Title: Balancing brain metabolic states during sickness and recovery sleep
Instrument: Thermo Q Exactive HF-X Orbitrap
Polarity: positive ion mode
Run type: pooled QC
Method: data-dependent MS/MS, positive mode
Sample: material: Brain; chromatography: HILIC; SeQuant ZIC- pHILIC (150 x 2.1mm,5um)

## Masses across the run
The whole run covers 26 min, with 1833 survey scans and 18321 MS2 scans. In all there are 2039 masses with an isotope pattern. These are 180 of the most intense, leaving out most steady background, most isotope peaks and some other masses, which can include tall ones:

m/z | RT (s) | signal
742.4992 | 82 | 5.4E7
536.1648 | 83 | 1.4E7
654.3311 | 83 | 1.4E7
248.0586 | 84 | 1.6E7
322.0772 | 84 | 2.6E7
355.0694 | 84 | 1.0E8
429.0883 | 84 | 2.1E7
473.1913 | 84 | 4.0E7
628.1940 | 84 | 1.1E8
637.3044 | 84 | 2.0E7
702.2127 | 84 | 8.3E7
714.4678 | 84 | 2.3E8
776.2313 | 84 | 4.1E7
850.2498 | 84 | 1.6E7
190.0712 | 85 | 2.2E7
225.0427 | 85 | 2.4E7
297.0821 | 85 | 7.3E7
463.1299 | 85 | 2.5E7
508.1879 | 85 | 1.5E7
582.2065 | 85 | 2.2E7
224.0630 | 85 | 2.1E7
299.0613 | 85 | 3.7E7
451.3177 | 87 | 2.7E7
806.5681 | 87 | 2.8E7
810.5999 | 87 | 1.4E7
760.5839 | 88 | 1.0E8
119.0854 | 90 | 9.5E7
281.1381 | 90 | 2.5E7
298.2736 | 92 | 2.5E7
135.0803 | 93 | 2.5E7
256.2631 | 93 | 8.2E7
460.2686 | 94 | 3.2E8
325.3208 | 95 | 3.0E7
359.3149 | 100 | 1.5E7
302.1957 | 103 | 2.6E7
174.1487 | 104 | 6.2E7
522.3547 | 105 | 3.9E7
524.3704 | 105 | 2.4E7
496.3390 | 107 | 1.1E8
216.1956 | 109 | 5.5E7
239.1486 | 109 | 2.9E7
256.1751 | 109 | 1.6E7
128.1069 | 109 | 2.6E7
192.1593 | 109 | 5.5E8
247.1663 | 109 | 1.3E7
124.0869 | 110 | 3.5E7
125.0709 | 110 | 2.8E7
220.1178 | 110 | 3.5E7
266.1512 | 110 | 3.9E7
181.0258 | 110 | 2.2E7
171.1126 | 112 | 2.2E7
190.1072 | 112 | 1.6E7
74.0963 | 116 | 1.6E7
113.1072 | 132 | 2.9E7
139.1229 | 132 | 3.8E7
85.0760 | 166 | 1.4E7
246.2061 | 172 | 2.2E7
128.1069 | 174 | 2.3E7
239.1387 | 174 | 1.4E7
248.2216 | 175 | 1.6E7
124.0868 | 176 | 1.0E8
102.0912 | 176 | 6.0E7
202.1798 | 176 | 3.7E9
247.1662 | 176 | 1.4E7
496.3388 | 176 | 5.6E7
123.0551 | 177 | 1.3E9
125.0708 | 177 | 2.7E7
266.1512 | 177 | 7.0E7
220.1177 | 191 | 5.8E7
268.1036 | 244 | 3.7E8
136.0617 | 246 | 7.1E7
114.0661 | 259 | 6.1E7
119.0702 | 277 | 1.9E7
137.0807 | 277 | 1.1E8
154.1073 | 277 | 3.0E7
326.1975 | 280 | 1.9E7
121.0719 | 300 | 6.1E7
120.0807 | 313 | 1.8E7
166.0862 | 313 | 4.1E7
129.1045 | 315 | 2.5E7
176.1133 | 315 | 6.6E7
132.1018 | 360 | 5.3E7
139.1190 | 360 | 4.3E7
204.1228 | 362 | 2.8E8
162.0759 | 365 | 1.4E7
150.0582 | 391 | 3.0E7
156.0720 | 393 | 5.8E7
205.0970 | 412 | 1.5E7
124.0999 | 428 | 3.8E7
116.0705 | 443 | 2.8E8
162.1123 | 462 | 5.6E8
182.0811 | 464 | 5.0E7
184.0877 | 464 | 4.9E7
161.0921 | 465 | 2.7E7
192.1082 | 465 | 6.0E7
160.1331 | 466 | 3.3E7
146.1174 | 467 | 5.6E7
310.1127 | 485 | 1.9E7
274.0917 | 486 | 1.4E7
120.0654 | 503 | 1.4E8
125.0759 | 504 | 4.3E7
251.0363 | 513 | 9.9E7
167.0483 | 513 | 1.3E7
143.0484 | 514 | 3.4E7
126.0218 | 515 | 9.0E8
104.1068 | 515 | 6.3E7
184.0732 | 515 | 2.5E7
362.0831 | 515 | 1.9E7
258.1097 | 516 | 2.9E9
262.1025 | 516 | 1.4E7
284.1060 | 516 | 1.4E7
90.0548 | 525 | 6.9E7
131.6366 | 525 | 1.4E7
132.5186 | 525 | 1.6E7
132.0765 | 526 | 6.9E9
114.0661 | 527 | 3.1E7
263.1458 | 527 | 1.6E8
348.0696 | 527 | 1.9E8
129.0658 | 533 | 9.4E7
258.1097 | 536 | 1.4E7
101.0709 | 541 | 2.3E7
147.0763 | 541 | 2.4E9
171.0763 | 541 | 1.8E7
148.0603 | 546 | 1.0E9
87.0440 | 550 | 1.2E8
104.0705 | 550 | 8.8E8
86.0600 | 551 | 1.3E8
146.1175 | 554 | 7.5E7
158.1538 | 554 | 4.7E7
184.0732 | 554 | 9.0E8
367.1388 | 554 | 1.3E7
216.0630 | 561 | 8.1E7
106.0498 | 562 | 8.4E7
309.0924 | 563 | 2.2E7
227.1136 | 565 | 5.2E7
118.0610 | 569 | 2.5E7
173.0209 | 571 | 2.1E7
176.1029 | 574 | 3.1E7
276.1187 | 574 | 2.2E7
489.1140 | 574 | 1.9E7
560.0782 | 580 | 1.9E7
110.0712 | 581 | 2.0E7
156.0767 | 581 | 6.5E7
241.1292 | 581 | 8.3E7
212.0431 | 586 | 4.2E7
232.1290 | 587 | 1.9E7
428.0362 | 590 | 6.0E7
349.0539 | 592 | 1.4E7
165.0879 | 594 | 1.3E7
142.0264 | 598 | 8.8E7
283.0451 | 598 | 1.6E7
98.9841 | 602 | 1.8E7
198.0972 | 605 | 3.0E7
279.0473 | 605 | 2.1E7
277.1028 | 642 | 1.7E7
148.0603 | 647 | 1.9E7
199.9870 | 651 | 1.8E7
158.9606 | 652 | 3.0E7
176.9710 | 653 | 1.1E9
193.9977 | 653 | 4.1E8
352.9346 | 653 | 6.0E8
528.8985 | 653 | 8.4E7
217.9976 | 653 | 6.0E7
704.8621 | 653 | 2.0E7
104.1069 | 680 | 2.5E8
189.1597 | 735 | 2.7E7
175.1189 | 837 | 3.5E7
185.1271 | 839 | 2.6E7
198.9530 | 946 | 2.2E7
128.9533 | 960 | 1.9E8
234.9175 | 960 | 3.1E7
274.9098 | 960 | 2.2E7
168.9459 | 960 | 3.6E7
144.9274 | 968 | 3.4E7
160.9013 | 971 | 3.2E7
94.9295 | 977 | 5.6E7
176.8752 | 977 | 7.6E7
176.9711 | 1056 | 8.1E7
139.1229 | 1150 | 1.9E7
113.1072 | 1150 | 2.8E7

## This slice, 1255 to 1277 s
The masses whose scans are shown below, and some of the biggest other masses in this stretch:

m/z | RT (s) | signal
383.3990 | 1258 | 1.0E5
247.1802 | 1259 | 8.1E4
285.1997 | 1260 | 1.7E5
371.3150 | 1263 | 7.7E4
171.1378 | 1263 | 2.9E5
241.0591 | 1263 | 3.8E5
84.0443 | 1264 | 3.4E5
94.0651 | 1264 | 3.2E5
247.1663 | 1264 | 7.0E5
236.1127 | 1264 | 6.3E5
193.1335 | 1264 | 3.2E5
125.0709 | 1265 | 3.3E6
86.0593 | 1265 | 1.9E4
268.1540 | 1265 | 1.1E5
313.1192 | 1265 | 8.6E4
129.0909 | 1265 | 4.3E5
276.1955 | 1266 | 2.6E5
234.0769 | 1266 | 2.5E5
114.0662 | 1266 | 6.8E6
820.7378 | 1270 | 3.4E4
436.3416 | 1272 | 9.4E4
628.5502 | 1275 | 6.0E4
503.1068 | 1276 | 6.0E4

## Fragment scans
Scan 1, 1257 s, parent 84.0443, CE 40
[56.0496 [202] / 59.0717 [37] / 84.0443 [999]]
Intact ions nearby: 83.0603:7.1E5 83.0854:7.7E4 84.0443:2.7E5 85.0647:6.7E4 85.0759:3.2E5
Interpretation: Ion formula C4H6NO+; adduct and structure open. May be an in-source fragment.
Peaks:
- 84.0443 C4H6NO+ (precursor)
- 56.0496 C3H6N+ loss of CO

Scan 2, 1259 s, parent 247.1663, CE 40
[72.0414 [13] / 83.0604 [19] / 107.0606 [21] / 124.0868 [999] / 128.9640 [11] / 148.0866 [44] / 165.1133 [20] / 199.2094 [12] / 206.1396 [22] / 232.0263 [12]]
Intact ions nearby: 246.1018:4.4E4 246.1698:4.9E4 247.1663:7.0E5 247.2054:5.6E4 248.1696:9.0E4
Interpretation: Ion formula probably C12H19N6+.
Peaks:
- 148.0866 C8H10N3+ loss of C4H9N3
- 124.0868 C6H10N3+ loss of C6H9N3

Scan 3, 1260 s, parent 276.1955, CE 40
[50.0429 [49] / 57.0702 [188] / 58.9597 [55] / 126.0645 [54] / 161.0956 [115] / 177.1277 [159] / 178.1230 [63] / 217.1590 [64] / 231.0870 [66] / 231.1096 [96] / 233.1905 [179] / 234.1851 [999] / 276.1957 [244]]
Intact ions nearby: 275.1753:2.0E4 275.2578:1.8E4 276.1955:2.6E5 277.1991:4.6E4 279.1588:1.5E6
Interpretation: Ion formula C17H26NO2+; adduct and structure open.
Peaks:
- 276.1957 C17H26NO2+ (precursor)
- 234.1851 C15H24NO+ loss of C2H2O
- 233.1905 C16H25O+ loss of HNCO
- 217.1590 C15H21O+ loss of C2H5NO
- 178.1230 C11H16NO+ loss of C6H10O
- 177.1277 C12H17O+ loss of C5H9NO
- 161.0956 C11H13O+ loss of C6H13NO
- 57.0702 C4H9+

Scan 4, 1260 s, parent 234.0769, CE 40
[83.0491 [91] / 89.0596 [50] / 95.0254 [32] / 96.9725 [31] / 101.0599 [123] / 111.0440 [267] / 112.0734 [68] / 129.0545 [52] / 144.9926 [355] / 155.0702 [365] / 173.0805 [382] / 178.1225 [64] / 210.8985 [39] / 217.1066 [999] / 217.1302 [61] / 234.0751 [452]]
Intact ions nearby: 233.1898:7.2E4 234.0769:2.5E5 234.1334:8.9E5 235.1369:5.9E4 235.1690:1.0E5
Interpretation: Ion formula probably C7H17NNaO4S+. The spectrum may be mixed.

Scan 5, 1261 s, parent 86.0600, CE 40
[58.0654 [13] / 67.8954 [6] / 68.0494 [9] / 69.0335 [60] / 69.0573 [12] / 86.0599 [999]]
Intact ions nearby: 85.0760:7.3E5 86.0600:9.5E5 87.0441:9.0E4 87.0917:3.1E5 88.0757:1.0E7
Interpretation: Ion formula C4H8NO+; adduct and structure open. May be an in-source fragment.
Peaks:
- 86.0599 C4H8NO+ (precursor)
- 69.0335 C4H5O+ loss of NH3
- 68.0494 C4H6N+ loss of H2O
- 58.0654 C3H8N+ loss of CO

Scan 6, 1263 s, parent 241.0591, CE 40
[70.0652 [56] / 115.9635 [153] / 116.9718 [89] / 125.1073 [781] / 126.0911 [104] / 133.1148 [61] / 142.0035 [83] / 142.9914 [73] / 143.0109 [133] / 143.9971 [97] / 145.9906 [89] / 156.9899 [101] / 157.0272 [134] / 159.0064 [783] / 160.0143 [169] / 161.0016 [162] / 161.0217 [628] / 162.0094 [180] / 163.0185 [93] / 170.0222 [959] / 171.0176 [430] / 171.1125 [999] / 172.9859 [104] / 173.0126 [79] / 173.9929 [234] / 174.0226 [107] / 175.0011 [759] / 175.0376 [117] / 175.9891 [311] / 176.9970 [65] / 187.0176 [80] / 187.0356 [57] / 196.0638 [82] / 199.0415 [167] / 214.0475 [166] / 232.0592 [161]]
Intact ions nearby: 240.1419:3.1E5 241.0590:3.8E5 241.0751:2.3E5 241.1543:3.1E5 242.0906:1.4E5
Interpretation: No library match. Formula: undetermined. Low-mass fragments fit 70.0652 C4H8N+. The spectrum may be mixed.

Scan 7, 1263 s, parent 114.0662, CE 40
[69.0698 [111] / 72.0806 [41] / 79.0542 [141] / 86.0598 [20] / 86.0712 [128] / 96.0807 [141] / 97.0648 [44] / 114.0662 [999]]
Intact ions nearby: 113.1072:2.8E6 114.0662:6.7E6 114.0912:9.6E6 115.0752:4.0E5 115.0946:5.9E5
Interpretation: Ion formula probably C4H8N3O+. This spectrum alone may not be enough to confirm it. The spectrum may be mixed.

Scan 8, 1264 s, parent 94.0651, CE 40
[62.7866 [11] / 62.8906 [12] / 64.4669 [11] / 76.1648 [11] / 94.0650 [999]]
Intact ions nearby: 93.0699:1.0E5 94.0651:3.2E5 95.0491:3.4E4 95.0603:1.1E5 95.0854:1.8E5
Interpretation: Ion formula probably C6H8N+. This ion alone may not settle the call.

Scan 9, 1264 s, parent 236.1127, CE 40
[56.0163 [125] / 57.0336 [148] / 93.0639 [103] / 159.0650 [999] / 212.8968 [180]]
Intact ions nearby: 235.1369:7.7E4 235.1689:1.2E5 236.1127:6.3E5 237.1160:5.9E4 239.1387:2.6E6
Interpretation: [M+NH4]+ of C9H14O6; a weak lead is triacetin, CC(=O)OCC(COC(C)=O)OC(C)=O or something close to it.
Peaks:
- 159.0650 C7H11O4+ loss of C2H7NO2
- 57.0336 C3H5O+ loss of C6H13NO5
Structure candidates for C9H14O6 [M+NH4]+, most likely first:
- 48% triacetin, CC(=O)OCC(COC(C)=O)OC(C)=O
- 52% not listed

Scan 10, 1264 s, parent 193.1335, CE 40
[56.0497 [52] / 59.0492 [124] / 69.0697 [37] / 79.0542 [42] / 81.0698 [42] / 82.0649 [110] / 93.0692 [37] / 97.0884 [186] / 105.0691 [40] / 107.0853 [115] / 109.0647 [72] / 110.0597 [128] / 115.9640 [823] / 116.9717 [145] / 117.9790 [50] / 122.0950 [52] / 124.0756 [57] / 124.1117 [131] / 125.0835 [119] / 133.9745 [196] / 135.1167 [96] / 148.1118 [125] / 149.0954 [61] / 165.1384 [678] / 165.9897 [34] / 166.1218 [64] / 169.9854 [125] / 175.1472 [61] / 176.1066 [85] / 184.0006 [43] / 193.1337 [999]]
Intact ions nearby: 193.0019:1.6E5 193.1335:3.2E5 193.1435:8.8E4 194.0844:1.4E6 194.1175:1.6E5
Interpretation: Ion formula C11H17N2O+; adduct and structure open. The spectrum may be mixed.
Peaks:
- 193.1337 C11H17N2O+ (precursor)
- 176.1066 C11H14NO+ loss of NH3
- 166.1218 C10H16NO+ loss of HCN
- 165.1384 C10H17N2+ loss of CO
- 149.0954 C10H13O+ loss of CH4N2
- 148.1118 C10H14N+ loss of CH3NO
- 135.1167 C10H15+ loss of CH2N2O
- 124.1117 C8H14N+ loss of C3H3NO
- 124.0756 C7H10NO+ loss of C4H7N
- 110.0597 C6H8NO+ loss of C5H9N
- 109.0647 C7H9O+ loss of C4H8N2
- 107.0853 C8H11+ loss of C3H6N2O
- 105.0691 C8H9+ loss of C3H8N2O
- 93.0692 C7H9+ loss of C4H8N2O
- 82.0649 C5H8N+ loss of C6H9NO
- 81.0698 C6H9+ loss of C5H8N2O
- 79.0542 C6H7+ loss of C5H10N2O
- 69.0697 C5H9+ loss of C6H8N2O
- 59.0492 C3H7O+ loss of C8H10N2
- 56.0497 C3H6N+ loss of C8H11NO

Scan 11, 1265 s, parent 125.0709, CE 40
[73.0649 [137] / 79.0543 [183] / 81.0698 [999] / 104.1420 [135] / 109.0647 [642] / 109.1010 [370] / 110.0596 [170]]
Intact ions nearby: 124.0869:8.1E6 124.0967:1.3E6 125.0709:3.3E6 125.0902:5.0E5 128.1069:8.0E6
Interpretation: C6H9N2O+; most likely C6H8N2O as [M+H]+. No structure assigned.

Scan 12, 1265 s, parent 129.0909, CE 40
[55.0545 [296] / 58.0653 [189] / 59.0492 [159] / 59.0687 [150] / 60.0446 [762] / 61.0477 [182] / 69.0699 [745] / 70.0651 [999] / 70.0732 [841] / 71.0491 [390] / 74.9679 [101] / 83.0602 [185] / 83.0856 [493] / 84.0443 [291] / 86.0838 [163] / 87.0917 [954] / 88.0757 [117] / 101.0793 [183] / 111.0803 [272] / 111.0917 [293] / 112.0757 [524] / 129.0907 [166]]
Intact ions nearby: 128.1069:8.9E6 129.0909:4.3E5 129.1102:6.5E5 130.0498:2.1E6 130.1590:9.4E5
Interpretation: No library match. Formula: undetermined. Mass differences fit CH2O2 to 83.0856, C2H4O2 to 69.0699. Low-mass fragments fit 111.0803 C7H11O+, 88.0757 C4H10NO+, 87.0917 C4H11N2+, 84.0443 C4H6NO+, 83.0856 C6H11+, 83.0602 C4H7N2+, 71.0491 C4H7O+, 70.0651 C4H8N+, 69.0699 C5H9+, 60.0446 C2H6NO+, 59.0492 C3H7O+, 58.0653 C3H8N+, 55.0545 C4H7+. Often a marker: 84.0443 (glutamate or glutamine fragment), 70.0651 (proline immonium); isomers are possible. The spectrum may be mixed.

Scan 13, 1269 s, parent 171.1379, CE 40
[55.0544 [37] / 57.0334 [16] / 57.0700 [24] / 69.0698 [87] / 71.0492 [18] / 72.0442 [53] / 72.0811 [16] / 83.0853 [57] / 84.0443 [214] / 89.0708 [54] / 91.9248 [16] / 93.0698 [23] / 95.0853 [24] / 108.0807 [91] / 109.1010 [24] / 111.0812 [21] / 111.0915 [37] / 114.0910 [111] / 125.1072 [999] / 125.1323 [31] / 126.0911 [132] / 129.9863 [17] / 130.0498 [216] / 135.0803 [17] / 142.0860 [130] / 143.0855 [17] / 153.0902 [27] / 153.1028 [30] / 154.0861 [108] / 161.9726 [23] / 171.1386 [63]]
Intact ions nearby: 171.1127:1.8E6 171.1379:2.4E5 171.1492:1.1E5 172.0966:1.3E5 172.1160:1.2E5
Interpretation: Ion formula probably C10H19O2+. The spectrum may be mixed.

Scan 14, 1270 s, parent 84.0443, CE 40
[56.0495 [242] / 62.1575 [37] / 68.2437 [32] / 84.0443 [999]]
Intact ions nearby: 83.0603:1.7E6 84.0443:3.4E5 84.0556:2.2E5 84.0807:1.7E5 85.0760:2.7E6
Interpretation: Ion formula C4H6NO+; adduct and structure open. May be an in-source fragment. The spectrum may be mixed.
Peaks:
- 84.0443 C4H6NO+ (precursor)
- 56.0495 C3H6N+ loss of CO

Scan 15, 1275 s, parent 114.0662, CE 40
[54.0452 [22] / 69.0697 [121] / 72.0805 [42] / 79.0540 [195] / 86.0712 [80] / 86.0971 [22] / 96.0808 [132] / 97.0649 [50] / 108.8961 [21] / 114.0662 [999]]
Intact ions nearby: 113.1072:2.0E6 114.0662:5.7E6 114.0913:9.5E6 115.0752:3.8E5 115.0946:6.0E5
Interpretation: Ion formula probably C4H8N3O+. This spectrum alone may not be enough to confirm it. The spectrum may be mixed.

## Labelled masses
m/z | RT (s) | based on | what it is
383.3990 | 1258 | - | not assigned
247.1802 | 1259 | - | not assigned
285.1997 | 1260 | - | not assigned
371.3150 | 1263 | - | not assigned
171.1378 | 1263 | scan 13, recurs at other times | tentatively C10H19O2+ (the spectrum may be mixed) (perhaps background, or a peak's tail)
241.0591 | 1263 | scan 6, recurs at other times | not assigned (perhaps background, or a peak's tail)
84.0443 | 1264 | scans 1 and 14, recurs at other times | probably C4H6NO+ (perhaps background, or a peak's tail)
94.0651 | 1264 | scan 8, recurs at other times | tentatively C6H8N+ (perhaps background, or a peak's tail)
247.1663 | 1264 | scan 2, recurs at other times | tentatively C12H19N6+ (perhaps background, or a peak's tail)
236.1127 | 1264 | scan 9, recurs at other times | tentatively triacetin or an isomer, C9H14O6 [M+NH4]+ (perhaps background, or a peak's tail)
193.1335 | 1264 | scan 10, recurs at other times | C11H17N2O+ (the spectrum may be mixed) (perhaps background, or a peak's tail)
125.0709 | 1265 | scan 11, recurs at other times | probably C6H8N2O [M+H]+ (perhaps background, or a peak's tail)
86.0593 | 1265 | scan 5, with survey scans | probably an isotope peak of 84.0637, and not the ion that its scan alone suggests
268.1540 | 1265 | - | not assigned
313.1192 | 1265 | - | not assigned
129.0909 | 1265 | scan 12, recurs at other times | not assigned (perhaps background, or a peak's tail)
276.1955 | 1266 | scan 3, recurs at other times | C17H26NO2+ (perhaps background, or a peak's tail)
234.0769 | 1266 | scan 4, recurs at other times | tentatively C7H17NNaO4S+ (the spectrum may be mixed) (perhaps background, or a peak's tail)
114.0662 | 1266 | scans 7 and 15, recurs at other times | tentatively C4H8N3O+ (the spectrum may be mixed) (perhaps background, or a peak's tail)
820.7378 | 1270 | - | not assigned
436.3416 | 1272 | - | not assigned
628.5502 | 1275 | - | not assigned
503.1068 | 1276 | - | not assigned